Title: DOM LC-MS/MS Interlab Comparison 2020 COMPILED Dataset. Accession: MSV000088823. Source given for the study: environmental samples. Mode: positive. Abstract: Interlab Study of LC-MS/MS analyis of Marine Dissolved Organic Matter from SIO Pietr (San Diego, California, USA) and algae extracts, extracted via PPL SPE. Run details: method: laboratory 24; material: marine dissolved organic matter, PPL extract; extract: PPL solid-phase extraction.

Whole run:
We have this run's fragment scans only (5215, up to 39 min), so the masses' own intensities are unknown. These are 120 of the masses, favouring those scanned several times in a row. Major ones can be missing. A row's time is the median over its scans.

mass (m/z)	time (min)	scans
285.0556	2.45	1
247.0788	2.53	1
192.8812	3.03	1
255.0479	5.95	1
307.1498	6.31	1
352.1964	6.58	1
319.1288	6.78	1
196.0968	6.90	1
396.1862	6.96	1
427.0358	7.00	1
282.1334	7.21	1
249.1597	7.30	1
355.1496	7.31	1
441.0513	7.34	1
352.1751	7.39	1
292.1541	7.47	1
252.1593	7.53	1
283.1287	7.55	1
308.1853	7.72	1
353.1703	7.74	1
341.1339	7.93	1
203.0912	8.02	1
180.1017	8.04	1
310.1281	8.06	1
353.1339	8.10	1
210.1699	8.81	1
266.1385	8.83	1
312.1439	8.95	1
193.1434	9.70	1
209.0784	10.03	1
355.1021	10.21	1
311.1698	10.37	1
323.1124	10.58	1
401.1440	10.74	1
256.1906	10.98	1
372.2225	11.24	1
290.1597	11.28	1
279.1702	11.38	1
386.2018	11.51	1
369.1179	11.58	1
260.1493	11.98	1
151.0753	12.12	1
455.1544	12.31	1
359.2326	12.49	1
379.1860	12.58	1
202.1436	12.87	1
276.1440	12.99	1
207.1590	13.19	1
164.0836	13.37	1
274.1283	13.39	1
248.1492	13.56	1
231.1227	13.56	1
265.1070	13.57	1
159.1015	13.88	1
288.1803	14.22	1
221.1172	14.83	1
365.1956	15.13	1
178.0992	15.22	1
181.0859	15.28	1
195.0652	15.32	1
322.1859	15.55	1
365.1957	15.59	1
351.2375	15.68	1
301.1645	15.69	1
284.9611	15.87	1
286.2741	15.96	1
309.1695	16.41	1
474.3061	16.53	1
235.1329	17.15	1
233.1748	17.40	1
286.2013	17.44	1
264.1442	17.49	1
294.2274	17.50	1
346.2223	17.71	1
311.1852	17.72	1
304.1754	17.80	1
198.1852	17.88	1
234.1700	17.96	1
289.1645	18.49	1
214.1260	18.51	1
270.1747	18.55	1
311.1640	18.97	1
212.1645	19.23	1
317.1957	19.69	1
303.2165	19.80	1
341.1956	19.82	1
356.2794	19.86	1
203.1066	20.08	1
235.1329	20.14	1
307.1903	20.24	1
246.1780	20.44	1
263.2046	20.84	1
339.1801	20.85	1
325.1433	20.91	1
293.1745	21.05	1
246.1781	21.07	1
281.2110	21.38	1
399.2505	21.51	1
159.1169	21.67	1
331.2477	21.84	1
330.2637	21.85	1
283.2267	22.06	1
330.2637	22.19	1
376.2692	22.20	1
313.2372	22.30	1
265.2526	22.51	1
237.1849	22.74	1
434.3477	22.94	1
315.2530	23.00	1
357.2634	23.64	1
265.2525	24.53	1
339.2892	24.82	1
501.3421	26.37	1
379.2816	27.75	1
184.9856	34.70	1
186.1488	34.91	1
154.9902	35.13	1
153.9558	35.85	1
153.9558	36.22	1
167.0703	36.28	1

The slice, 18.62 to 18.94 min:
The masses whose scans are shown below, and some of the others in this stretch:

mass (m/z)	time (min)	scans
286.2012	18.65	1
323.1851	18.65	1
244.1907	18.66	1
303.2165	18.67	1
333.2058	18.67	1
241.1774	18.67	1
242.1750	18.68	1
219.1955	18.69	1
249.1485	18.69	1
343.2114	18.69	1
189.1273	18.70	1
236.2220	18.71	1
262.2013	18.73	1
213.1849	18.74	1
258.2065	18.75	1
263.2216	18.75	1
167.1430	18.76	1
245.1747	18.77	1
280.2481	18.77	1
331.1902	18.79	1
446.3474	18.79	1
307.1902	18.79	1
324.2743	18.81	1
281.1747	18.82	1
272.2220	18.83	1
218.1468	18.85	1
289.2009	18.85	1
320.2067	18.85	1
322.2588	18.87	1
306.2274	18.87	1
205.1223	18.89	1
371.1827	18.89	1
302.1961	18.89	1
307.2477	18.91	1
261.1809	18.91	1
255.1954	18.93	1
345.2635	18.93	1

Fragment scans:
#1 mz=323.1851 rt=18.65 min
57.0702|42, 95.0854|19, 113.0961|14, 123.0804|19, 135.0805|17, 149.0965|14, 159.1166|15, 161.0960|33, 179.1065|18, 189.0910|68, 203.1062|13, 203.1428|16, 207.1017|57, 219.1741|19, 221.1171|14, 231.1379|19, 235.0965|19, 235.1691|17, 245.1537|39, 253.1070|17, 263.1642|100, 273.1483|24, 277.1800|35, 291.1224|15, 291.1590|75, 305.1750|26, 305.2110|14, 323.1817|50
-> Composition C18H27O5+; not identified further. Confidence 1.00.
Peak formulas, by exact mass:
- m/z 57.0702 C4H9+
- m/z 95.0854 C7H11+
- m/z 113.0961 C7H13O+
- m/z 123.0804 C8H11O+
- m/z 135.0805 C9H11O+ (loss of C9H16O4)
- m/z 149.0965 C10H13O+ (loss of C8H14O4)
- m/z 159.1166 C12H15+ (loss of C6H12O5)
- m/z 161.0960 C11H13O+ (loss of C7H14O4)
- m/z 179.1065 C11H15O2+ (loss of C7H12O3)
- m/z 189.0910 C12H13O2+ (loss of C6H14O3)
- m/z 203.1062 C13H15O2+ (loss of C5H12O3)
- m/z 203.1428 C14H19O+ (loss of C4H8O4)
- m/z 207.1017 C12H15O3+ (loss of C6H12O2)
- m/z 219.1741 C15H23O+ (loss of C3H4O4)
- m/z 221.1171 C13H17O3+ (loss of C5H10O2)
- m/z 231.1379 C15H19O2+ (loss of C3H8O3)
- m/z 235.0965 C13H15O4+ (loss of C5H12O)
- m/z 235.1691 C15H23O2+ (loss of C3H4O3)
- m/z 245.1537 C16H21O2+ (loss of C2H6O3)
- m/z 253.1070 C13H17O5+ (loss of C5H10)
- m/z 263.1642 C16H23O3+ (loss of C2H4O2)
- m/z 273.1483 C17H21O3+
- m/z 277.1800 C17H25O3+ (loss of CH2O2)
- m/z 291.1590 C17H23O4+ (loss of CH4O)
- m/z 305.1750 C18H25O4+ (loss of H2O)
- m/z 323.1817 precursor

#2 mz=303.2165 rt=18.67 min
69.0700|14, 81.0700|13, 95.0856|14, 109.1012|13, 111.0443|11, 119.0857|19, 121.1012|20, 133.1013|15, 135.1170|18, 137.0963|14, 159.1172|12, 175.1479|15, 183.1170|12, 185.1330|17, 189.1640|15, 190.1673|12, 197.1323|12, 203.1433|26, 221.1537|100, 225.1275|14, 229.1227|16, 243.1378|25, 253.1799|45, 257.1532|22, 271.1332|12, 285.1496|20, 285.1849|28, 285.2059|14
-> Likely formula C16H30O5 ([M+H]+, ion C16H31O5+). Confidence 0.92.
Peak formulas, by exact mass:
- m/z 69.0700 C5H9+
- m/z 81.0700 C6H9+
- m/z 95.0856 C7H11+
- m/z 109.1012 C8H13+ (loss of C8H18O5)
- m/z 111.0443 C6H7O2+
- m/z 119.0857 C9H11+
- m/z 121.1012 C9H13+
- m/z 133.1013 C10H13+
- m/z 135.1170 C10H15+
- m/z 137.0963 C9H13O+
- m/z 159.1172 C12H15+
- m/z 175.1479 C13H19+
- m/z 185.1330 C14H17+
- m/z 189.1640 C14H21+
- m/z 203.1433 C14H19O+
- m/z 221.1537 C14H21O2+
- m/z 253.1799 C15H25O3+
- m/z 285.2059 C16H29O4+ (loss of H2O)

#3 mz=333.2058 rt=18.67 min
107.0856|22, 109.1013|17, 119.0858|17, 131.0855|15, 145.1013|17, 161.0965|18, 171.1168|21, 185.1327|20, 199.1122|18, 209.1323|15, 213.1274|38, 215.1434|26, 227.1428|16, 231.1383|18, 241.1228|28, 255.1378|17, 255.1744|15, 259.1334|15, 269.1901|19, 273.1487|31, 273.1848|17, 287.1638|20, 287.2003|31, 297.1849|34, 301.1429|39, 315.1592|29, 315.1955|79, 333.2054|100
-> Composition C20H29O4+; not identified further. Confidence 0.99.
Peak formulas, by exact mass:
- m/z 107.0856 C8H11+
- m/z 109.1013 C8H13+
- m/z 119.0858 C9H11+
- m/z 131.0855 C10H11+
- m/z 145.1013 C11H13+ (loss of C9H16O4)
- m/z 161.0965 C11H13O+ (loss of C9H16O3)
- m/z 171.1168 C13H15+ (loss of C7H14O4)
- m/z 185.1327 C14H17+ (loss of C6H12O4)
- m/z 199.1122 C14H15O+ (loss of C6H14O3)
- m/z 213.1274 C15H17O+ (loss of C5H12O3)
- m/z 215.1434 C15H19O+ (loss of C5H10O3)
- m/z 227.1428 C16H19O+ (loss of C4H10O3)
- m/z 231.1383 C15H19O2+ (loss of C5H10O2)
- m/z 255.1378 C17H19O2+
- m/z 255.1744 C18H23O+ (loss of C2H6O3)
- m/z 259.1334 C16H19O3+ (loss of C4H10O)
- m/z 269.1901 C19H25O+ (loss of CH2O2 + H2O)
- m/z 273.1487 C17H21O3+ (loss of C3H8O)
- m/z 273.1848 C18H25O2+ (loss of C2H4O2)
- m/z 287.1638 C18H23O3+ (loss of C2H6O)
- m/z 287.2003 C19H27O2+ (loss of CH2O2)
- m/z 297.1849 C20H25O2+ (loss of 2 H2O)
- m/z 315.1955 C20H27O3+ (loss of H2O)
- m/z 333.2054 precursor

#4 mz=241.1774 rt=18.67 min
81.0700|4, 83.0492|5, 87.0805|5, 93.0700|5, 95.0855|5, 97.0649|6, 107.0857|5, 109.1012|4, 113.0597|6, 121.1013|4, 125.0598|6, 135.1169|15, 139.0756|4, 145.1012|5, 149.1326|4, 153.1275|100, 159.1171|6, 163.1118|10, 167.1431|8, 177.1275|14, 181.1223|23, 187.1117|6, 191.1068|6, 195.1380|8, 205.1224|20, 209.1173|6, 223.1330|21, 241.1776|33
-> Likely formula C12H26O3 ([M+Na]+, ion C12H26NaO3+). Another ion of the same compound would help confirm this. Confidence 0.92.
Peak formulas, by exact mass:
- m/z 81.0700 C6H9+
- m/z 83.0492 C5H7O+
- m/z 87.0805 C5H11O+ (loss of C7H15NaO2)
- m/z 93.0700 C7H9+
- m/z 95.0855 C7H11+
- m/z 97.0649 C6H9O+
- m/z 107.0857 C8H11+
- m/z 109.1012 C8H13+
- m/z 121.1013 C9H13+
- m/z 135.1169 C10H15+
- m/z 149.1326 C11H17+
- m/z 153.1275 C10H17O+
- m/z 167.1431 C11H19O+
- m/z 241.1776 precursor

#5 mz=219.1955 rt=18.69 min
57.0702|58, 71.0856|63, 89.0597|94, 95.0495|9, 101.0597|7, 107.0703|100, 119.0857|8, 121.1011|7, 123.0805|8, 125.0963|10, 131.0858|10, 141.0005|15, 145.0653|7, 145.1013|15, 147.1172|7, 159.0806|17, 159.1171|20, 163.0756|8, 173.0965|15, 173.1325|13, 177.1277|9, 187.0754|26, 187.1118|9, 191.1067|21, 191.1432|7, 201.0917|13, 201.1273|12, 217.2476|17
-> Likely formula C12H26O3 ([M+H]+, ion C12H27O3+). Confidence 0.97.
Peak formulas, by exact mass:
- m/z 57.0702 C4H9+ (loss of C8H18O3)
- m/z 71.0856 C5H11+ (loss of C7H16O3)
- m/z 101.0597 C5H9O2+
- m/z 107.0703 C4H11O3+ (loss of C8H16)
- m/z 121.1011 C9H13+

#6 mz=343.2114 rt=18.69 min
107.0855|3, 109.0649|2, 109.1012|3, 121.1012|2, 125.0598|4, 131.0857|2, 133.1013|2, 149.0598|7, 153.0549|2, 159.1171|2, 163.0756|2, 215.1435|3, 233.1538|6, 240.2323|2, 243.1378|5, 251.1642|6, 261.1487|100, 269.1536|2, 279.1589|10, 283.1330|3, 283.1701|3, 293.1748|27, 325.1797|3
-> Likely formula C18H30O6 ([M+H]+, ion C18H31O6+). Confidence 0.94.
Peak formulas, by exact mass:
- m/z 149.0598 C9H9O2+
- m/z 233.1538 C15H21O2+
- m/z 243.1378 C16H19O2+
- m/z 251.1642 C15H23O3+ (loss of C3H8O3)
- m/z 261.1487 C16H21O3+
- m/z 279.1589 C16H23O4+
- m/z 293.1748 C17H25O4+

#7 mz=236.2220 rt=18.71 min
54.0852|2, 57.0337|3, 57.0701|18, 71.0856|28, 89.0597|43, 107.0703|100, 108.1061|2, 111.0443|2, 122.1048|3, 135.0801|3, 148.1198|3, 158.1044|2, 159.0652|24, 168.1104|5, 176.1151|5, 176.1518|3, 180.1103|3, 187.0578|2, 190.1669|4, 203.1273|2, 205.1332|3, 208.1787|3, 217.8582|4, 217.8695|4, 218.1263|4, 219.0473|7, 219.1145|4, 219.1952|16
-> Comes out with scan 5, and the two masses fit one molecule, C12H26O3, as [M+H]+ there and [M+NH4]+ here. The ion is then C12H30NO3+.
Peak formulas, by exact mass:
- m/z 57.0701 C4H9+
- m/z 71.0856 C5H11+
- m/z 107.0703 C4H11O3+ (loss of C8H19N)
- m/z 219.1952 C12H27O3+ (loss of NH3)
Chance of each structure for C12H26O3 [M+NH4]+:
- 2-(2-octoxyethoxy)ethanol, CCCCCCCCOCCOCCO 0.18
- none of these 0.82

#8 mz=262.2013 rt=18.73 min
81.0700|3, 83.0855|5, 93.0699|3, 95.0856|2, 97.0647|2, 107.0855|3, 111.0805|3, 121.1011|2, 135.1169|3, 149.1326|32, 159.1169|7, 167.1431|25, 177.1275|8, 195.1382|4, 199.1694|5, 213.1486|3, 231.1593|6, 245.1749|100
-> Likely formula C13H24O4 ([M+NH4]+, ion C13H28NO4+). Confidence 0.95.
Peak formulas, by exact mass:
- m/z 83.0855 C6H11+ (loss of C7H17NO4)
- m/z 149.1326 C11H17+
- m/z 159.1169 C12H15+
- m/z 167.1431 C11H19O+
- m/z 177.1275 C12H17O+
- m/z 195.1382 C12H19O2+
- m/z 199.1694 C12H23O2+ (loss of CH5NO2)
- m/z 231.1593 C12H23O4+ (loss of CH5N)
- m/z 245.1749 C13H25O4+ (loss of NH3)
Chance of each structure for C13H24O4 [M+NH4]+:
- 12-methoxy-12-oxododecanoic acid, COC(=O)CCCCCCCCCCC(=O)O 0.27
- Brassylic acid, O=C(O)CCCCCCCCCCCC(=O)O 0.11
- none of these 0.62

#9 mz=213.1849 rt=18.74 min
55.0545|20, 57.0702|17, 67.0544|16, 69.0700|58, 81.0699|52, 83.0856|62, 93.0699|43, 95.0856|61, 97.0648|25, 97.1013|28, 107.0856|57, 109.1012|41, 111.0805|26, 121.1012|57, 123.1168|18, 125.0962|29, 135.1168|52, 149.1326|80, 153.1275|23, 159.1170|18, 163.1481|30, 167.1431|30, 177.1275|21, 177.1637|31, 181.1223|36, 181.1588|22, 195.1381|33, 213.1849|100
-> Composition C13H25O2+; not identified further. Confidence 1.00.
Peak formulas, by exact mass:
- m/z 55.0545 C4H7+ (loss of C9H18O2)
- m/z 57.0702 C4H9+ (loss of C9H16O2)
- m/z 67.0544 C5H7+ (loss of C8H18O2)
- m/z 69.0700 C5H9+ (loss of C8H16O2)
- m/z 81.0699 C6H9+ (loss of C7H16O2)
- m/z 83.0856 C6H11+ (loss of C7H14O2)
- m/z 93.0699 C7H9+
- m/z 95.0856 C7H11+ (loss of C6H14O2)
- m/z 97.0648 C6H9O+ (loss of C7H16O)
- m/z 97.1013 C7H13+ (loss of C6H12O2)
- m/z 107.0856 C8H11+
- m/z 109.1012 C8H13+ (loss of C5H12O2)
- m/z 111.0805 C7H11O+ (loss of C6H14O)
- m/z 123.1168 C9H15+ (loss of C4H10O2)
- m/z 125.0962 C8H13O+ (loss of C5H12O)
- m/z 135.1168 C10H15+
- m/z 149.1326 C11H17+
- m/z 153.1275 C10H17O+ (loss of C3H8O)
- m/z 163.1481 C12H19+
- m/z 167.1431 C11H19O+ (loss of C2H6O)
- m/z 177.1637 C13H21+ (loss of 2 H2O)
- m/z 181.1588 C12H21O+ (loss of CH4O)
- m/z 213.1849 precursor

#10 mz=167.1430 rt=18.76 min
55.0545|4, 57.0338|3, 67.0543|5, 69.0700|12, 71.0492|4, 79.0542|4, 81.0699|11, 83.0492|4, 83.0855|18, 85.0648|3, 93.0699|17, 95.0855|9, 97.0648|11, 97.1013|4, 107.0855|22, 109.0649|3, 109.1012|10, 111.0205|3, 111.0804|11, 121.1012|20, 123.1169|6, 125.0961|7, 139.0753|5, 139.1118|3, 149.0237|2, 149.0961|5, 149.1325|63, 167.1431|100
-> Composition C11H19O+; not identified further. Confidence 1.00.
Peak formulas, by exact mass:
- m/z 55.0545 C4H7+ (loss of C7H12O)
- m/z 57.0338 C3H5O+ (loss of C8H14)
- m/z 67.0543 C5H7+ (loss of C6H12O)
- m/z 69.0700 C5H9+ (loss of C6H10O)
- m/z 71.0492 C4H7O+ (loss of C7H12)
- m/z 79.0542 C6H7+ (loss of C5H12O)
- m/z 81.0699 C6H9+ (loss of C5H10O)
- m/z 83.0492 C5H7O+ (loss of C6H12)
- m/z 83.0855 C6H11+ (loss of C5H8O)
- m/z 85.0648 C5H9O+ (loss of C6H10)
- m/z 93.0699 C7H9+ (loss of C4H10O)
- m/z 95.0855 C7H11+ (loss of C4H8O)
- m/z 97.0648 C6H9O+ (loss of C5H10)
- m/z 97.1013 C7H13+ (loss of C4H6O)
- m/z 107.0855 C8H11+ (loss of C3H8O)
- m/z 109.0649 C7H9O+ (loss of C4H10)
- m/z 109.1012 C8H13+ (loss of C3H6O)
- m/z 111.0804 C7H11O+ (loss of C4H8)
- m/z 121.1012 C9H13+ (loss of C2H6O)
- m/z 123.1169 C9H15+ (loss of C2H4O)
- m/z 125.0961 C8H13O+ (loss of C3H6)
- m/z 139.1118 C9H15O+ (loss of C2H4)
- m/z 149.1325 C11H17+ (loss of H2O)
- m/z 167.1431 precursor

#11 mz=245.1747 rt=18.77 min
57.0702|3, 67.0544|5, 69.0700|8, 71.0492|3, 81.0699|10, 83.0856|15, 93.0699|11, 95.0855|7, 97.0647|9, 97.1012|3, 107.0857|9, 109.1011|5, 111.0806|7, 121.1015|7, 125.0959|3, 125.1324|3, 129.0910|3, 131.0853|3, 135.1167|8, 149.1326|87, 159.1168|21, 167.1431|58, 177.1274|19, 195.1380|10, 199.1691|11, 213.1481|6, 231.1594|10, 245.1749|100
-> Composition C13H25O4+; not identified further. Confidence 1.00.
Peak formulas, by exact mass:
- m/z 67.0544 C5H7+ (loss of C8H18O4)
- m/z 69.0700 C5H9+ (loss of C8H16O4)
- m/z 81.0699 C6H9+ (loss of C7H16O4)
- m/z 83.0856 C6H11+ (loss of C7H14O4)
- m/z 93.0699 C7H9+
- m/z 95.0855 C7H11+ (loss of C6H14O4)
- m/z 97.0647 C6H9O+ (loss of C7H16O3)
- m/z 107.0857 C8H11+
- m/z 109.1011 C8H13+ (loss of C5H12O4)
- m/z 111.0806 C7H11O+ (loss of C6H14O3)
- m/z 121.1015 C9H13+
- m/z 135.1167 C10H15+
- m/z 149.1326 C11H17+
- m/z 159.1168 C12H15+
- m/z 167.1431 C11H19O+ (loss of C2H6O3)
- m/z 177.1274 C12H17O+
- m/z 195.1380 C12H19O2+
- m/z 199.1691 C12H23O2+ (loss of CH2O2)
- m/z 213.1481 C12H21O3+ (loss of CH4O)
- m/z 231.1594 C12H23O4+ (loss of CH2)
- m/z 245.1749 precursor

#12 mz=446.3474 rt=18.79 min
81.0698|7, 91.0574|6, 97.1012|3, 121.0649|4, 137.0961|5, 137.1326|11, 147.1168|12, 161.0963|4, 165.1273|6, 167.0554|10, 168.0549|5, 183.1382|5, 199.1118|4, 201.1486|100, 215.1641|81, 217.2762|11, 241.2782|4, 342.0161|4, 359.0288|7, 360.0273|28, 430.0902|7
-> Likely formula C12H22O3 ([2M+NH4]+, ion C24H48NO6+). Confidence 0.92. Likely class: Fatty Acyls. Another ion of the same compound would help confirm this.
Peak formulas, by exact mass:
- m/z 81.0698 C6H9+
- m/z 121.0649 C8H9O+
- m/z 137.0961 C9H13O+
- m/z 137.1326 C10H17+
- m/z 147.1168 C11H15+
- m/z 161.0963 C11H13O+
- m/z 165.1273 C11H17O+
- m/z 167.0554 C5H11O6+
- m/z 183.1382 C11H19O2+
- m/z 199.1118 C14H15O+
- m/z 201.1486 C11H21O3+
- m/z 215.1641 C12H23O3+

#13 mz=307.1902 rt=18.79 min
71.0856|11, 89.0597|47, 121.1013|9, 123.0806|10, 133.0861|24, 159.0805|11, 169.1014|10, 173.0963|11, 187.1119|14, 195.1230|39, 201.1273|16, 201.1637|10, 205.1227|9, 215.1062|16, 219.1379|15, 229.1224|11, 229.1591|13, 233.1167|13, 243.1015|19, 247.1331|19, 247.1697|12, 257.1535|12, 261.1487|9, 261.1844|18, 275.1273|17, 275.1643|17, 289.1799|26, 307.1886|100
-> Mass differences fit H2O to 289.1799, CH4O to 275.1643, CH2O2 to 261.1844, C2H4O2 to 247.1697. Low-mass fragments fit 133.0861 C6H13O3+, 123.0806 C8H11O+, 121.1013 C9H13+, 89.0597 C4H9O2+, 71.0856 C5H11+. Possible markers: 133.0861 (polyethylene glycol unit), 89.0597 (polyethylene glycol unit). No formula scored well. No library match.

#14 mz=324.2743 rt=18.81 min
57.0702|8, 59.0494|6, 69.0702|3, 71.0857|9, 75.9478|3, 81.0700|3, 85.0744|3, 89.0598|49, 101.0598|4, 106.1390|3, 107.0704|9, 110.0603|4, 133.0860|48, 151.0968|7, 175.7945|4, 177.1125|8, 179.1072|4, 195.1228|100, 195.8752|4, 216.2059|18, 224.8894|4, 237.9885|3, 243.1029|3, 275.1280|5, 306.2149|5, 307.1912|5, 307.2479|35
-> Likely formula C16H34O5 ([M+NH4]+, ion C16H38NO5+). Confidence 0.98. Likely class: Organooxygen compounds.
Peak formulas, by exact mass:
- m/z 57.0702 C4H9+
- m/z 59.0494 C3H7O+
- m/z 71.0857 C5H11+
- m/z 89.0598 C4H9O2+
- m/z 101.0598 C5H9O2+
- m/z 107.0704 C4H11O3+
- m/z 133.0860 C6H13O3+
- m/z 151.0968 C6H15O4+ (loss of C10H23NO)
- m/z 177.1125 C8H17O4+
- m/z 195.1228 C8H19O5+ (loss of C8H19N)
- m/z 307.2479 C16H35O5+ (loss of NH3)
Chance of each structure for C16H34O5 [M+NH4]+:
- CCCCCCCCOCCOCCOCCOCCO 0.39
- none of these 0.61

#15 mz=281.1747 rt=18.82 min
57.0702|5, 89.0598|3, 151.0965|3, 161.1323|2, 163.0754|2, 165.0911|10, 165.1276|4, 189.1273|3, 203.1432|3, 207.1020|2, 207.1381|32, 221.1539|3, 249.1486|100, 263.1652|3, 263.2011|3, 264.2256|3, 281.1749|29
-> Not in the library, but it fragments like Methyl jasmonate (CCC=CCC1C(=O)CCC1CC(=O)OC) offset by +56.0262 = +C3H4O. Formula C16H24O4, [M+H]+. Treat the relationship as a lead only.
Peak formulas, by exact mass:
- m/z 57.0702 C4H9+
- m/z 161.1323 C12H17+ (loss of C4H8O4)
- m/z 165.0911 C10H13O2+ (loss of C6H12O2)
- m/z 165.1276 C11H17O+ (loss of C5H8O3)
- m/z 189.1273 C13H17O+ (loss of C3H8O3)
- m/z 203.1432 C14H19O+ (loss of C2H6O3)
- m/z 207.1020 C12H15O3+ (loss of C4H10O)
- m/z 207.1381 C13H19O2+ (loss of C3H6O2)
- m/z 221.1539 C14H21O2+ (loss of C2H4O2)
- m/z 249.1486 C15H21O3+ (loss of CH4O)
- m/z 263.1652 C16H23O3+ (loss of H2O)
- m/z 281.1749 precursor

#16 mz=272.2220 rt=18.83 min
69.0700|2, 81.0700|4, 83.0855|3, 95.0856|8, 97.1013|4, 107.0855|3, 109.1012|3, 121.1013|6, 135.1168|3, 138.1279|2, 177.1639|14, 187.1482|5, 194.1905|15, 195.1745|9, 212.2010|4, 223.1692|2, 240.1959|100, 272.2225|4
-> Composition C15H30NO3+; not identified further. Confidence 1.00.
Peak formulas, by exact mass:
- m/z 95.0856 C7H11+ (loss of C8H19NO3)
- m/z 121.1013 C9H13+
- m/z 177.1639 C13H21+
- m/z 187.1482 C14H19+
- m/z 194.1905 C13H24N+ (loss of C2H6O3)
- m/z 195.1745 C13H23O+ (loss of C2H7NO2)
- m/z 240.1959 C14H26NO2+ (loss of CH4O)
- m/z 272.2225 precursor

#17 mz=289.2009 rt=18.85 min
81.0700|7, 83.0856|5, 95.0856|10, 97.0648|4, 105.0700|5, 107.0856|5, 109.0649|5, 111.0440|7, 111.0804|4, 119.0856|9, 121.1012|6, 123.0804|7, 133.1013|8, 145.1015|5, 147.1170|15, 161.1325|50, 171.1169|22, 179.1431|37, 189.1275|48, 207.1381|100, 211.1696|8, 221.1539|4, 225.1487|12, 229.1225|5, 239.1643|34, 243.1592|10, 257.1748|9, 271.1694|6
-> Likely formula C15H28O5 ([M+H]+, ion C15H29O5+). Confidence 0.99.
Peak formulas, by exact mass:
- m/z 81.0700 C6H9+
- m/z 83.0856 C6H11+
- m/z 95.0856 C7H11+ (loss of C8H18O5)
- m/z 97.0648 C6H9O+ (loss of C9H20O4)
- m/z 105.0700 C8H9+
- m/z 107.0856 C8H11+
- m/z 109.0649 C7H9O+
- m/z 111.0440 C6H7O2+
- m/z 111.0804 C7H11O+ (loss of C8H18O4)
- m/z 119.0856 C9H11+
- m/z 121.1012 C9H13+
- m/z 123.0804 C8H11O+
- m/z 133.1013 C10H13+
- m/z 145.1015 C11H13+
- m/z 147.1170 C11H15+
- m/z 161.1325 C12H17+
- m/z 171.1169 C13H15+
- m/z 179.1431 C12H19O+
- m/z 189.1275 C13H17O+
- m/z 207.1381 C13H19O2+
- m/z 211.1696 C13H23O2+ (loss of C2H6O3)
- m/z 221.1539 C14H21O2+
- m/z 225.1487 C13H21O3+
- m/z 239.1643 C14H23O3+
- m/z 243.1592 C13H23O4+ (loss of C2H6O)
- m/z 257.1748 C14H25O4+ (loss of CH4O)

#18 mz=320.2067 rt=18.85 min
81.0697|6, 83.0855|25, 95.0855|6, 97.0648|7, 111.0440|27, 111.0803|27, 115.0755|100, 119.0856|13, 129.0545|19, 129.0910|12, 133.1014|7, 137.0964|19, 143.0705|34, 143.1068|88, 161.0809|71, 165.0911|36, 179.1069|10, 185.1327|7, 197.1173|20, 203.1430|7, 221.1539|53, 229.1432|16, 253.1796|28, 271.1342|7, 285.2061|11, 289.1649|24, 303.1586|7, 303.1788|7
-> Composition C15H30NO6+; not identified further. Confidence 1.00.
Peak formulas, by exact mass:
- m/z 81.0697 C6H9+
- m/z 83.0855 C6H11+
- m/z 95.0855 C7H11+
- m/z 97.0648 C6H9O+
- m/z 111.0440 C6H7O2+
- m/z 111.0803 C7H11O+
- m/z 115.0755 C6H11O2+
- m/z 119.0856 C9H11+
- m/z 129.0545 C6H9O3+ (loss of C9H21NO3)
- m/z 129.0910 C7H13O2+ (loss of C8H17NO4)
- m/z 133.1014 C10H13+
- m/z 137.0964 C9H13O+
- m/z 143.0705 C7H11O3+ (loss of C8H19NO3)
- m/z 143.1068 C8H15O2+ (loss of C7H15NO4)
- m/z 161.0809 C7H13O4+ (loss of C8H17NO2)
- m/z 165.0911 C10H13O2+
- m/z 185.1327 C14H17+
- m/z 203.1430 C14H19O+
- m/z 221.1539 C14H21O2+
- m/z 229.1432 C12H21O4+ (loss of C3H9NO2)
- m/z 289.1649 C14H25O6+ (loss of CH5N)

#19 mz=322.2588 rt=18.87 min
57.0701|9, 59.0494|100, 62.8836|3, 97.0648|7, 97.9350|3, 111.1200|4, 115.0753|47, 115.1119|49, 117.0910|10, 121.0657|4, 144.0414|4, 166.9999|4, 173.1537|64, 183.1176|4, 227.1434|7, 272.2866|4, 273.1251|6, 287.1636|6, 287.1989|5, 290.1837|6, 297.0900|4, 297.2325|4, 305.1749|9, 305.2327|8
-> Likely formula C16H32O5 ([M+NH4]+, ion C16H36NO5+). Confidence 0.96. Likely class: Organooxygen compounds.
Peak formulas, by exact mass:
- m/z 57.0701 C4H9+
- m/z 59.0494 C3H7O+
- m/z 97.0648 C6H9O+
- m/z 115.0753 C6H11O2+
- m/z 115.1119 C7H15O+
- m/z 117.0910 C6H13O2+
- m/z 173.1537 C10H21O2+ (loss of C6H15NO3)
- m/z 305.2327 C16H33O5+ (loss of NH3)

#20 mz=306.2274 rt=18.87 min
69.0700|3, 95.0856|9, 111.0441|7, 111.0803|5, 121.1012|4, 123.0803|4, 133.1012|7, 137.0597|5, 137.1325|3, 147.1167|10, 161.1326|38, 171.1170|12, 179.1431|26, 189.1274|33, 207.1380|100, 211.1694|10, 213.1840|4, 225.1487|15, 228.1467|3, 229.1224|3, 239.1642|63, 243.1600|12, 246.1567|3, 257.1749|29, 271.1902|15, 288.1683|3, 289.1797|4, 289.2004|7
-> Comes out with scan 17, and together they fit one molecule, C15H28O5, as [M+H]+ there and [M+NH4]+ here. So this ion is probably C15H32NO5+.
Peak formulas, by exact mass:
- m/z 95.0856 C7H11+
- m/z 111.0441 C6H7O2+
- m/z 111.0803 C7H11O+
- m/z 123.0803 C8H11O+
- m/z 133.1012 C10H13+
- m/z 137.0597 C8H9O2+
- m/z 147.1167 C11H15+
- m/z 161.1326 C12H17+
- m/z 179.1431 C12H19O+
- m/z 189.1274 C13H17O+
- m/z 207.1380 C13H19O2+
- m/z 211.1694 C13H23O2+
- m/z 225.1487 C13H21O3+
- m/z 239.1642 C14H23O3+
- m/z 243.1600 C13H23O4+
- m/z 257.1749 C14H25O4+
- m/z 271.1902 C15H27O4+ (loss of H2O + NH3)
- m/z 289.2004 C15H29O5+ (loss of NH3)

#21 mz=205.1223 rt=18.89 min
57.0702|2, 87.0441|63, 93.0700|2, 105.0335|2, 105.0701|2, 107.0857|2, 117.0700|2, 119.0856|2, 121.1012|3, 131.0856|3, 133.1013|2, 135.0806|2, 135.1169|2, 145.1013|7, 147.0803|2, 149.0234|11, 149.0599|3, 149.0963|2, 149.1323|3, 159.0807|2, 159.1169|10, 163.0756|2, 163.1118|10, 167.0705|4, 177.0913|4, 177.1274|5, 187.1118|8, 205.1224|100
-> Composition C13H17O2+; not identified further. Confidence 0.99.
Peak formulas, by exact mass:
- m/z 87.0441 C4H7O2+ (loss of C9H10)
- m/z 121.1012 C9H13+ (loss of C4H4O2)
- m/z 131.0856 C10H11+ (loss of C3H6O2)
- m/z 145.1013 C11H13+ (loss of C2H4O2)
- m/z 149.0599 C9H9O2+ (loss of C4H8)
- m/z 149.1323 C11H17+ (loss of C2O2)
- m/z 159.1169 C12H15+ (loss of CH2O2)
- m/z 163.1118 C11H15O+ (loss of C2H2O)
- m/z 177.0913 C11H13O2+ (loss of C2H4)
- m/z 177.1274 C12H17O+ (loss of CO)
- m/z 187.1118 C13H15O+ (loss of H2O)
- m/z 205.1224 precursor

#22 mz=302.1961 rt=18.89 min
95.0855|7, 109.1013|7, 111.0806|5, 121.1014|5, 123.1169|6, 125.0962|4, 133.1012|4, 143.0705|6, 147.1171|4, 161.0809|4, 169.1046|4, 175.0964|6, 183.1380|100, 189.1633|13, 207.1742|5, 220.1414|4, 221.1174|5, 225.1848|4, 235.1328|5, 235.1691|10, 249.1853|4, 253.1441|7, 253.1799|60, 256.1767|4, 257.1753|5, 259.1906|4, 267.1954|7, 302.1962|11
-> Likely formula C15H24O5 ([M+NH4]+, ion C15H28NO5+). Confidence 0.83.
Peak formulas, by exact mass:
- m/z 95.0855 C7H11+
- m/z 109.1013 C8H13+ (loss of C7H15NO5)
- m/z 111.0806 C7H11O+ (loss of C8H17NO4)
- m/z 121.1014 C9H13+ (loss of C6H15NO5)
- m/z 123.1169 C9H15+ (loss of C6H13NO5)
- m/z 143.0705 C7H11O3+ (loss of C8H17NO2)
- m/z 147.1171 C11H15+
- m/z 161.0809 C7H13O4+ (loss of C8H15NO)
- m/z 175.0964 C8H15O4+ (loss of C7H13NO)
- m/z 183.1380 C11H19O2+ (loss of C4H9NO3)
- m/z 189.1633 C14H21+
- m/z 207.1742 C14H23O+ (loss of CH5NO4)
- m/z 221.1174 C13H17O3+
- m/z 235.1328 C14H19O3+
- m/z 253.1441 C14H21O4+
- m/z 257.1753 C14H25O4+ (loss of CH3NO)
- m/z 302.1962 precursor

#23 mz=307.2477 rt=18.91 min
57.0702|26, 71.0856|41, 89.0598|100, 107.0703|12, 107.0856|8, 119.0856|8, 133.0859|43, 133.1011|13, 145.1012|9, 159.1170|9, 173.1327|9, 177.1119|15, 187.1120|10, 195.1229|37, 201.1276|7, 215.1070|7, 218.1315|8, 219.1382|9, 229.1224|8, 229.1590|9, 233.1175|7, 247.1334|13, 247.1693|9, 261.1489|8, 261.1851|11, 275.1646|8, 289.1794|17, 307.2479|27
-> Likely formula C16H34O5 ([M+H]+, ion C16H35O5+). Confidence 0.98. Likely class: Organooxygen compounds.
Peak formulas, by exact mass:
- m/z 57.0702 C4H9+
- m/z 71.0856 C5H11+
- m/z 89.0598 C4H9O2+
- m/z 107.0703 C4H11O3+
- m/z 107.0856 C8H11+
- m/z 119.0856 C9H11+
- m/z 133.0859 C6H13O3+ (loss of C10H22O2)
- m/z 133.1011 C10H13+
- m/z 145.1012 C11H13+
- m/z 159.1170 C12H15+
- m/z 177.1119 C8H17O4+ (loss of C8H18O)
- m/z 195.1229 C8H19O5+ (loss of C8H16)
- m/z 307.2479 precursor
Chance of each structure for C16H34O5 [M+H]+:
- CCCCCCCCOCCOCCOCCOCCO 0.18
- none of these 0.82

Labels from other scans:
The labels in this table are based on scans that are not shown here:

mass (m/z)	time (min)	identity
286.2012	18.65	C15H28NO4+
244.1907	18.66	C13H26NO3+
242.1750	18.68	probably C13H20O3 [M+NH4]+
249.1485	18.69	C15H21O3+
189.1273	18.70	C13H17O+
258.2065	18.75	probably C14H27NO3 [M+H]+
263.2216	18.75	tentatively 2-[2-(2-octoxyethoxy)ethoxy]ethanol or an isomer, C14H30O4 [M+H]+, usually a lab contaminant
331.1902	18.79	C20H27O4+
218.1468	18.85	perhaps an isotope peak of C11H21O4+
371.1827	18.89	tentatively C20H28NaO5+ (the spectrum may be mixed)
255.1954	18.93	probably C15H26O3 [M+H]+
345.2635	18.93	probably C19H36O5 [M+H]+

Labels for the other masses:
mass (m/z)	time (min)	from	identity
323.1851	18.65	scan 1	C18H27O5+
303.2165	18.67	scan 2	probably C16H30O5 [M+H]+
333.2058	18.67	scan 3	C20H29O4+
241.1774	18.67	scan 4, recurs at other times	probably C12H26O3 [M+Na]+ (perhaps background, or a peak's tail)
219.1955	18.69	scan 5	probably C12H26O3 [M+H]+
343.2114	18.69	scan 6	probably C18H30O6 [M+H]+
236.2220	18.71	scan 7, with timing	probably [M+NH4]+ of the molecule that gives 219.1955 (C12H26O3)
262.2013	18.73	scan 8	probably C13H24O4 [M+NH4]+
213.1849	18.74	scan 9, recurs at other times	C13H25O2+ (perhaps background, or a peak's tail)
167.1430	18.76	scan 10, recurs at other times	C11H19O+ (perhaps background, or a peak's tail)
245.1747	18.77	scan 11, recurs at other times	C13H25O4+ (perhaps background, or a peak's tail)
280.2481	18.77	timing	probably [M+NH4]+ of the molecule that gives 263.2216 (tentatively 2-[2-(2-octoxyethoxy)ethoxy]ethanol or an isomer), usually a lab contaminant
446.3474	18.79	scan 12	probably C12H22O3 [2M+NH4]+
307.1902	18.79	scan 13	unassigned
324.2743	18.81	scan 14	probably C16H34O5 [M+NH4]+
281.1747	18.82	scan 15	probably C16H24O4 [M+H]+
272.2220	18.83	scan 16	C15H30NO3+
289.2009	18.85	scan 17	probably C15H28O5 [M+H]+
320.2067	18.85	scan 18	C15H30NO6+
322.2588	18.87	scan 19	probably C16H32O5 [M+NH4]+
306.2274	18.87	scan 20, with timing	probably [M+NH4]+ of the molecule that gives 289.2009 (C15H28O5)
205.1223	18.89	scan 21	C13H17O2+
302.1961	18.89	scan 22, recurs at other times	probably C15H24O5 [M+NH4]+ (perhaps background, or a peak's tail)
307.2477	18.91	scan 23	probably C16H34O5 [M+H]+
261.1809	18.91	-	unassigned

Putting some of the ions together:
- At 18.69 min, 2 masses probably come from one molecule, C12H26O3: 219.1955 [M+H]+ and 236.2220 [M+NH4]+.
- At 18.75 min, 2 masses probably come from one molecule, tentatively 2-[2-(2-octoxyethoxy)ethoxy]ethanol or an isomer (C14H30O4), usually a lab contaminant: 263.2216 [M+H]+ and 280.2481 [M+NH4]+.
- At 18.85 min, 2 masses probably come from one molecule, C15H28O5: 289.2009 [M+H]+ and 306.2274 [M+NH4]+.